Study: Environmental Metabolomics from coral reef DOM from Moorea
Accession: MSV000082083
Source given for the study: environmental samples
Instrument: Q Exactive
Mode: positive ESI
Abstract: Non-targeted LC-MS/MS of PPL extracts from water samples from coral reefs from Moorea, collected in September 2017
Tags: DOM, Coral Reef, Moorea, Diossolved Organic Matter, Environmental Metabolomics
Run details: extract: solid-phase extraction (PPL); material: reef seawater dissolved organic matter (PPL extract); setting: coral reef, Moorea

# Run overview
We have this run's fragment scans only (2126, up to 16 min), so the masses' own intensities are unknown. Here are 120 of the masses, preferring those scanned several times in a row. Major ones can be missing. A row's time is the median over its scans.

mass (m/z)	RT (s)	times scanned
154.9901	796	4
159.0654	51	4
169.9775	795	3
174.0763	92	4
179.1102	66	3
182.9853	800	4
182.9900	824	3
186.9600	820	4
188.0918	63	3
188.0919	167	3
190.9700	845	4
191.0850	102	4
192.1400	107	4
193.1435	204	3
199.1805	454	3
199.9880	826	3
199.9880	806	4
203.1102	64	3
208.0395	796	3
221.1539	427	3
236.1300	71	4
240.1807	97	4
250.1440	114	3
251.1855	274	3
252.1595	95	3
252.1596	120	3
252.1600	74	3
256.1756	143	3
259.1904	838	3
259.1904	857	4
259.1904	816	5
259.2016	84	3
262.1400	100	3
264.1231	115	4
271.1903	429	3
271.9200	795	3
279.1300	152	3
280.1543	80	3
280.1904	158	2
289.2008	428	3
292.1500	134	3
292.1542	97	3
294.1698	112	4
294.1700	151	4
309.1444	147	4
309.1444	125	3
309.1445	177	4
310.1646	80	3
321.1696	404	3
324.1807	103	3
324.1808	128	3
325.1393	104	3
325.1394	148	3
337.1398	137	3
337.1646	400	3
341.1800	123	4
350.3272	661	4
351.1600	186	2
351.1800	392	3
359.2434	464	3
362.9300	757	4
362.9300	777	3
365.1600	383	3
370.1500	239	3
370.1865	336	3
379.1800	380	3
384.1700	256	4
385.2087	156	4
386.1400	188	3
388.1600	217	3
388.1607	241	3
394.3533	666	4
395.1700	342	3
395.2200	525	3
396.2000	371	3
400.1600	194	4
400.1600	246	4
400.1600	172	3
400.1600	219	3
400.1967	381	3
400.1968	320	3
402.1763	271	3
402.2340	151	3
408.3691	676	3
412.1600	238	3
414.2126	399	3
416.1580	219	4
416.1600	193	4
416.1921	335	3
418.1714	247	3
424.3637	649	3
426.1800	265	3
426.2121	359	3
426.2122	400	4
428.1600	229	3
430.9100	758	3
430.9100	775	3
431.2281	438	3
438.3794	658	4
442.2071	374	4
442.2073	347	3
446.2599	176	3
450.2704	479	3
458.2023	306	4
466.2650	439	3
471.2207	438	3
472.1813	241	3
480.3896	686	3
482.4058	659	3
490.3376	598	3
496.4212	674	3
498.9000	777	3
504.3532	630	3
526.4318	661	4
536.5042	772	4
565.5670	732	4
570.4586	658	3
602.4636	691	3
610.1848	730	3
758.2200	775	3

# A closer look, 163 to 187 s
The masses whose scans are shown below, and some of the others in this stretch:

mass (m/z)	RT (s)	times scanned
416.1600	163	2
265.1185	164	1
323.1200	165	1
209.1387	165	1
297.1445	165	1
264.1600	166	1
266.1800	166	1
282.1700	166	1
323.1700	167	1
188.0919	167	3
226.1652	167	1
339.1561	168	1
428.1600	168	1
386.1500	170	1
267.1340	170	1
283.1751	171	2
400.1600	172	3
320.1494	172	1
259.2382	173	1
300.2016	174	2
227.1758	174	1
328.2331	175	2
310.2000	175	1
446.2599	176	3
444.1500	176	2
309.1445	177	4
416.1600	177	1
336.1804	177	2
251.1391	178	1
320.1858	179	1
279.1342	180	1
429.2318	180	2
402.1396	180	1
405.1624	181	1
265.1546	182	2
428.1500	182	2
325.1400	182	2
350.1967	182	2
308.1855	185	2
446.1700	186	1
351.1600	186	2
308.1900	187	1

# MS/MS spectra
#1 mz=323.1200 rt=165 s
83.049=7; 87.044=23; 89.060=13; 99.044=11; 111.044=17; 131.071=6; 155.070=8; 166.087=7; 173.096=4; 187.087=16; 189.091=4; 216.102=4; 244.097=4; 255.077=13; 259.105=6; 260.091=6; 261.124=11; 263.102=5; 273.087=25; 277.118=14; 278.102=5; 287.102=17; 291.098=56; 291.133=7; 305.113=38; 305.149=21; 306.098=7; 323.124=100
Fragments with one fitting formula: 166.087 C9H12NO2+, 155.070 C8H11O3+, 131.071 C6H11O3+, 111.044 C6H7O2+, 99.044 C5H7O2+, 89.060 C4H9O2+, 87.044 C4H7O2+, 83.049 C5H7O+. Possible markers: 89.060 (polyethylene glycol unit).

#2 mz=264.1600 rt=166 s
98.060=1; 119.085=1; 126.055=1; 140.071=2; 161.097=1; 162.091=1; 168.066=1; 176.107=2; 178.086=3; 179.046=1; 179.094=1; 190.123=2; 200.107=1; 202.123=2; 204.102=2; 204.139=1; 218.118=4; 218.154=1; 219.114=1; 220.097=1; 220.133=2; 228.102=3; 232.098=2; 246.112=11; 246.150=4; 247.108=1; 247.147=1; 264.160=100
Tentative composition C15H22NO3+.
Assigned peaks:
264.160 precursor
246.150 C15H20NO2+ (loss of H2O)
220.133 C13H18NO2+ (loss of C2H4O)
220.097 C12H14NO3+ (loss of C3H8)
218.154 C14H20NO+ (loss of CH2O2)
218.118 C13H16NO2+ (loss of C2H6O)
204.139 C13H18NO+ (loss of C2H4O2)
204.102 C12H14NO2+ (loss of C3H8O)
202.123 C13H16NO+ (loss of C2H6O2)
200.107 C13H14NO+
190.123 C12H16NO+ (loss of C3H6O2)
179.094 C10H13NO2+•
178.086 C10H12NO2+ (loss of C5H10O)
176.107 C11H14NO+ (loss of C4H8O2)
168.066 C8H10NO3+ (loss of C7H12)
162.091 C10H12NO+
161.097 C11H13O+
140.071 C7H10NO2+
126.055 C6H8NO2+
119.085 C9H11+
98.060 C5H8NO+

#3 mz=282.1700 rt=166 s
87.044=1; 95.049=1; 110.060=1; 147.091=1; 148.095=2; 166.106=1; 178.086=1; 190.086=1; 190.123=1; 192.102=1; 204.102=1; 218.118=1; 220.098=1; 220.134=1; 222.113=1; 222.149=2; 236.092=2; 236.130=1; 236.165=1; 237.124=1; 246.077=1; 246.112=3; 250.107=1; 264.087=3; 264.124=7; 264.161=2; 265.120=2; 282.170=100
Likely formula C15H23NO4 ([M+H]+, ion C15H24NO4+).

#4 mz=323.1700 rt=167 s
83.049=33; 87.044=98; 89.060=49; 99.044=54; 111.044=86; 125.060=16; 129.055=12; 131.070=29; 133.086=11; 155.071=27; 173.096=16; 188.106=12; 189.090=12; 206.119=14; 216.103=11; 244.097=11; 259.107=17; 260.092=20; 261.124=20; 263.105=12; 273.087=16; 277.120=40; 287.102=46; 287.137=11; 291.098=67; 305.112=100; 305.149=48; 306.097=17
Fragments with one fitting formula: 133.086 C6H13O3+, 131.070 C6H11O3+, 129.055 C6H9O3+, 111.044 C6H7O2+, 99.044 C5H7O2+, 89.060 C4H9O2+, 87.044 C4H7O2+, 83.049 C5H7O+. Possible markers: 89.060 (polyethylene glycol unit).

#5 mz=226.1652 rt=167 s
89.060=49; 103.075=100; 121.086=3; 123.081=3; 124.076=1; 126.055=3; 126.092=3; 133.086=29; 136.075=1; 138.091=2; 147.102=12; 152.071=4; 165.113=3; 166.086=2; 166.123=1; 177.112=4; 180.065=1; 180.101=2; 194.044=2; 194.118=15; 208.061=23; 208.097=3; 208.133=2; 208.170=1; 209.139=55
[M+NH4]+ of C9H20O5, probably COCCOCCOCCOCCO. Class: Organooxygen compounds.
Chance of each structure for C9H20O5 [M+NH4]+:
COCCOCCOCCOCCO 71%
other 29%
Assigned peaks:
209.139 C9H21O5+ (loss of NH3)
177.112 C8H17O4+
147.102 C7H15O3+
133.086 C6H13O3+
103.075 C5H11O2+
89.060 C4H9O2+

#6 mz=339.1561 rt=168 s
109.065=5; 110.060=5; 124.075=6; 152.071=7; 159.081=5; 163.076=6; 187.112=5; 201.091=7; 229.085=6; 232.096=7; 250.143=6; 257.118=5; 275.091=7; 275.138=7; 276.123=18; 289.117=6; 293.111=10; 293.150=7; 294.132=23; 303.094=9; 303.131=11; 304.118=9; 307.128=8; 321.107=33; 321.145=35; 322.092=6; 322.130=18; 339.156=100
The ion is C16H23N2O6+. This scan alone may not settle the call.
Chance of each structure for C16H22N2O6 [M+H]+:
Pyriferine b, C=C1CCC(OC)C(=O)C1=C(O)C1(C)NC(=O)CCC(N)C(=O)O1 11%
other 89%
Assigned peaks:
339.156 precursor
321.145 C16H21N2O5+ (loss of H2O)
307.128 C15H19N2O5+ (loss of CH4O)
304.118 C16H18NO5+ (loss of H2O + NH3)
293.150 C15H21N2O4+ (loss of CH2O2)
276.123 C15H18NO4+ (loss of CH5NO2)
275.091 C15H15O5+
250.143 C14H20NO3+ (loss of C2H3NO3)
232.096 C13H14NO3+
201.091 C13H13O2+
187.112 C13H15O+
163.076 C10H11O2+
159.081 C11H11O+
152.071 C8H10NO2+
124.075 C7H10NO+
110.060 C6H8NO+
109.065 C7H9O+

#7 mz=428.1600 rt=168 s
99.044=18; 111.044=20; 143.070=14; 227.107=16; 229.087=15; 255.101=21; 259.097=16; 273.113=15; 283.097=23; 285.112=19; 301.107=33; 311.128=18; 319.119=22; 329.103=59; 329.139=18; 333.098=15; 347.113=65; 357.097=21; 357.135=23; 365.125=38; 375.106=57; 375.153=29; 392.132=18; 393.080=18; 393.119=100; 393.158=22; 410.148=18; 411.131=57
Reads as metal adduct ion. This scan alone may not settle the call.

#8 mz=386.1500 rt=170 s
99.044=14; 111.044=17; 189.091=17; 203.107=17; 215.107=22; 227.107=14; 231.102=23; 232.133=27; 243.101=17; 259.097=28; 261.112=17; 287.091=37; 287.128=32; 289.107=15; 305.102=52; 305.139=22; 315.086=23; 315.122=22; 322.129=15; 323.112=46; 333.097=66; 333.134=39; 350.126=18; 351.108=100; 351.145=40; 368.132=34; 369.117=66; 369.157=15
Likely calcium adduct ion: CaC16H28NO7+.

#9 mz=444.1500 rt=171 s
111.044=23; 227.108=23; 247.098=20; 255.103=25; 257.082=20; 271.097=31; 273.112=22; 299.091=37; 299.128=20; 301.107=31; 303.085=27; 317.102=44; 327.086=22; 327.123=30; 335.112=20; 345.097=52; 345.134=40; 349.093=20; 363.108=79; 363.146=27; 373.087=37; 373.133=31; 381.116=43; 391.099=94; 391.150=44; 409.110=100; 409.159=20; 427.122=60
Likely formula C19H22O11 ([M+NH4]+, ion C19H26NO11+).
Assigned peaks:
363.108 C18H19O8+
349.093 C17H17O8+
345.097 C18H17O7+
335.112 C17H19O7+
327.086 C18H15O6+
317.102 C17H17O6+
301.107 C17H17O5+
299.128 C18H19O4+
299.091 C17H15O5+
273.112 C16H17O4+
271.097 C16H15O4+
255.103 C16H15O3+
247.098 C14H15O4+
227.108 C15H15O2+
111.044 C6H7O2+

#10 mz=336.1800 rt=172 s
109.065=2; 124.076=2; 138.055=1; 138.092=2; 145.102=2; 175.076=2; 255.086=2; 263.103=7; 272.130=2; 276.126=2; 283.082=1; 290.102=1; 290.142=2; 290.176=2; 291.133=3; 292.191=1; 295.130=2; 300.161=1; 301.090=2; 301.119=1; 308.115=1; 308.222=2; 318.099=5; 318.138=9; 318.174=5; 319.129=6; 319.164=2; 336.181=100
Tentative composition C18H26NO5+.

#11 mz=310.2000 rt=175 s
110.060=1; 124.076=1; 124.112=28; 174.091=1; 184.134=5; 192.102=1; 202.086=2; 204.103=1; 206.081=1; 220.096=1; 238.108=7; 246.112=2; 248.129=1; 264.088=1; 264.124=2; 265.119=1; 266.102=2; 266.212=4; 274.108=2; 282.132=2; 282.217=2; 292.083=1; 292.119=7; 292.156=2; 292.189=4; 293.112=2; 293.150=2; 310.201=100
Tentative composition C17H28NO4+. This scan alone may not settle the call.
Assigned peaks:
310.201 precursor
266.212 C16H28NO2+ (loss of CO2)
238.108 C12H16NO4+ (loss of C5H12)
192.102 C11H14NO2+
184.134 C10H18NO2+
124.112 C8H14N+
124.076 C7H10NO+
110.060 C6H8NO+

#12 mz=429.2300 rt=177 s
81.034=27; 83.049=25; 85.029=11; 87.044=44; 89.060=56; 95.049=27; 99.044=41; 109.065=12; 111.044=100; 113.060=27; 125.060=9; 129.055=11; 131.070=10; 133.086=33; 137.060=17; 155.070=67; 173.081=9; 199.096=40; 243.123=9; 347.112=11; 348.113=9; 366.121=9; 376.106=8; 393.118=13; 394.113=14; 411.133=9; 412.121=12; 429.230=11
Ranked ion formulas (unconfirmed): C22H37O6S+, score 0.25. Fragments with one fitting formula: 173.081 C8H13O4+, 155.070 C8H11O3+, 133.086 C6H13O3+, 131.070 C6H11O3+, 129.055 C6H9O3+, 125.060 C7H9O2+, 113.060 C6H9O2+, 111.044 C6H7O2+, 109.065 C7H9O+, 99.044 C5H7O2+, 95.049 C6H7O+, 89.060 C4H9O2+, 87.044 C4H7O2+, 85.029 C4H5O2+, 83.049 C5H7O+, 81.034 C5H5O+. Possible markers: 133.086 (polyethylene glycol unit), 89.060 (polyethylene glycol unit).

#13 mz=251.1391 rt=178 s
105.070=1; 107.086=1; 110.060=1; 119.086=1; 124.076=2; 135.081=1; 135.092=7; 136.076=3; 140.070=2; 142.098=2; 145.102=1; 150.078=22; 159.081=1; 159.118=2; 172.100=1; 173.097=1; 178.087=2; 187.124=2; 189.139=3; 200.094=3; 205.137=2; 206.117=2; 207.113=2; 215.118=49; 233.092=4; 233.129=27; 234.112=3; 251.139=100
Likely formula C13H18N2O3 ([M+H]+, ion C13H19N2O3+).
Assigned peaks:
251.139 precursor
234.112 C13H16NO3+ (loss of NH3)
233.129 C13H17N2O2+ (loss of H2O)
215.118 C13H15N2O+ (loss of 2 H2O)
207.113 C11H15N2O2+ (loss of C2H4O)
206.117 C12H16NO2+ (loss of CH3NO)
189.139 C12H17N2+ (loss of CH2O3)
136.076 C8H10NO+
135.092 C8H11N2+

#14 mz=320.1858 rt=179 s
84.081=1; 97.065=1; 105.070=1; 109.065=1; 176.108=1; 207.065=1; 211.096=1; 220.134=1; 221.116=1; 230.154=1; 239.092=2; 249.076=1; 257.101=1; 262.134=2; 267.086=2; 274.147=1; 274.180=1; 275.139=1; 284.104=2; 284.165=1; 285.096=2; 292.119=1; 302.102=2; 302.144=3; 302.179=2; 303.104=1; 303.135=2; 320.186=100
Tentative composition C18H26NO4+.

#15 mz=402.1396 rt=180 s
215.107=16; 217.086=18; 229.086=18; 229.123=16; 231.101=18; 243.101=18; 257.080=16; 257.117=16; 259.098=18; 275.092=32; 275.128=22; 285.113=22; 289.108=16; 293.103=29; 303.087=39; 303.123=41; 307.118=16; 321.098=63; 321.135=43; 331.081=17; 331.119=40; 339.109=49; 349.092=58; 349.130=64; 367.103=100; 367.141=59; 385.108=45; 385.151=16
Likely formula C17H20O10 ([M+NH4]+, ion C17H24NO10+).
Assigned peaks:
367.103 C17H19O9+ (loss of H2O + NH3)
349.092 C17H17O8+ (loss of 2 H2O + NH3)
339.109 C16H19O8+ (loss of CH5NO2)
331.081 C17H15O7+
321.098 C16H17O7+
307.118 C16H19O6+ (loss of CH5NO4)
303.087 C16H15O6+
293.103 C15H17O6+
289.108 C16H17O5+
275.128 C16H19O4+
275.092 C15H15O5+
259.098 C15H15O4+
257.117 C16H17O3+
243.101 C15H15O3+
231.101 C14H15O3+
229.123 C15H17O2+
229.086 C14H13O3+
217.086 C13H13O3+
215.107 C14H15O2+

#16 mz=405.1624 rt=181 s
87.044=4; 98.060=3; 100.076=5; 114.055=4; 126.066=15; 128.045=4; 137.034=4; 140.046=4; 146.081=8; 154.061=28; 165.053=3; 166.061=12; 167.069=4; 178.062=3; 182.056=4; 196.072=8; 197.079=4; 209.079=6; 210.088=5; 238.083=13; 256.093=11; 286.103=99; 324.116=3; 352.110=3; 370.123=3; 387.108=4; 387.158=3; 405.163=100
Ranked ion formulas (unconfirmed): C15H25N4O9+, score 0.20. Fragments with one fitting formula: 154.061 C6H8N3O2+, 146.081 C6H12NO3+, 126.066 C5H8N3O+, 100.076 C5H10NO+.

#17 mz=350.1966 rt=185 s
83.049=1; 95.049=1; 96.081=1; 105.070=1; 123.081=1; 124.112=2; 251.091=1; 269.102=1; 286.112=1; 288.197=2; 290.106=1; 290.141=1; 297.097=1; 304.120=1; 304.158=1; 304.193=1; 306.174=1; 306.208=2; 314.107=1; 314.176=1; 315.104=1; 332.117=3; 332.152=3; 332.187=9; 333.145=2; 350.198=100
Tentative composition C19H28NO5+.

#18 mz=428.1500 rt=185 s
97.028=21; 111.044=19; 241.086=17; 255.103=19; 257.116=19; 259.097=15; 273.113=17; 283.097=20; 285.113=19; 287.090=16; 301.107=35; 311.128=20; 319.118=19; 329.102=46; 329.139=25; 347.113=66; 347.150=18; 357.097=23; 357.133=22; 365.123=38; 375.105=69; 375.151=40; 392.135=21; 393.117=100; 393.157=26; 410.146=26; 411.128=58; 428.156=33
Fragments with one fitting formula: 111.044 C6H7O2+, 97.028 C5H5O2+.

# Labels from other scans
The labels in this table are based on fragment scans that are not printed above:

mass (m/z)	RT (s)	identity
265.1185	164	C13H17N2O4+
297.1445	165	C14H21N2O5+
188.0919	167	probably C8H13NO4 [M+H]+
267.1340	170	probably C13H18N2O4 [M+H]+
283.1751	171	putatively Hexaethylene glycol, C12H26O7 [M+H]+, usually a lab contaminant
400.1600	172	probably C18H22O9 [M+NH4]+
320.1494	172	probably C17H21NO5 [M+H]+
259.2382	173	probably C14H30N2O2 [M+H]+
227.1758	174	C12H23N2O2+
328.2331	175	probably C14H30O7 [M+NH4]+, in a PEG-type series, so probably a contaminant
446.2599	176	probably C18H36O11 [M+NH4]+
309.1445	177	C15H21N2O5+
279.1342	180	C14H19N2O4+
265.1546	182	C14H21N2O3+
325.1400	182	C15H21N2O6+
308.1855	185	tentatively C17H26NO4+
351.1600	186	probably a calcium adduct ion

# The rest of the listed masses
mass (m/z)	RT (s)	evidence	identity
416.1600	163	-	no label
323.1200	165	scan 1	no label
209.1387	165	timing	probably [M+H]+ of the molecule that gives 226.1652 (likely COCCOCCOCCOCCO), usually a lab contaminant
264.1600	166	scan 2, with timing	probably [M+H-H2O]+ of the molecule that gives 282.1700 (C15H23NO4)
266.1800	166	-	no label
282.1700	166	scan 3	probably C15H23NO4 [M+H]+
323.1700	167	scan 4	no label
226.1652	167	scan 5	likely COCCOCCOCCOCCO, C9H20O5 [M+NH4]+, usually a lab contaminant
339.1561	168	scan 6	probably C16H23N2O6+
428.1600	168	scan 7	probably a metal adduct ion
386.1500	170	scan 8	probably a calcium adduct ion
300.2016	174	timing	probably [M+NH4]+ of the molecule that gives 283.1751 (putatively Hexaethylene glycol), usually a lab contaminant
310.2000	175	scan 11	tentatively C17H28NO4+
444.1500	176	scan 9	probably C19H22O11 [M+NH4]+
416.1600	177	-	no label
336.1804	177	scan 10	tentatively C18H26NO5+
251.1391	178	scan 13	probably C13H18N2O3 [M+H]+
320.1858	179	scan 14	tentatively C18H26NO4+
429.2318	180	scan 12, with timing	probably [M+H]+ of the molecule that gives 446.2599 (C18H36O11)
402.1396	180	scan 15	probably C17H20O10 [M+NH4]+
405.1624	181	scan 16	no label
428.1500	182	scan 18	no label
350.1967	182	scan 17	tentatively C19H28NO5+
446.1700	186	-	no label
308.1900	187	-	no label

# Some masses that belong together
- At 166 s, 2 masses probably come from one molecule, C15H23NO4: 282.1700 [M+H]+ and 264.1600 [M+H-H2O]+.
- At 167 s, 2 masses probably come from one molecule, likely COCCOCCOCCOCCO (C9H20O5), usually a lab contaminant: 226.1652 [M+NH4]+ and 209.1387 [M+H]+.
- At 171 s, 2 masses probably come from one molecule, putatively Hexaethylene glycol (C12H26O7), usually a lab contaminant: 283.1751 [M+H]+ and 300.2016 [M+NH4]+.
- At 176 s, 2 masses probably come from one molecule, C18H36O11: 446.2599 [M+NH4]+ and 429.2318 [M+H]+.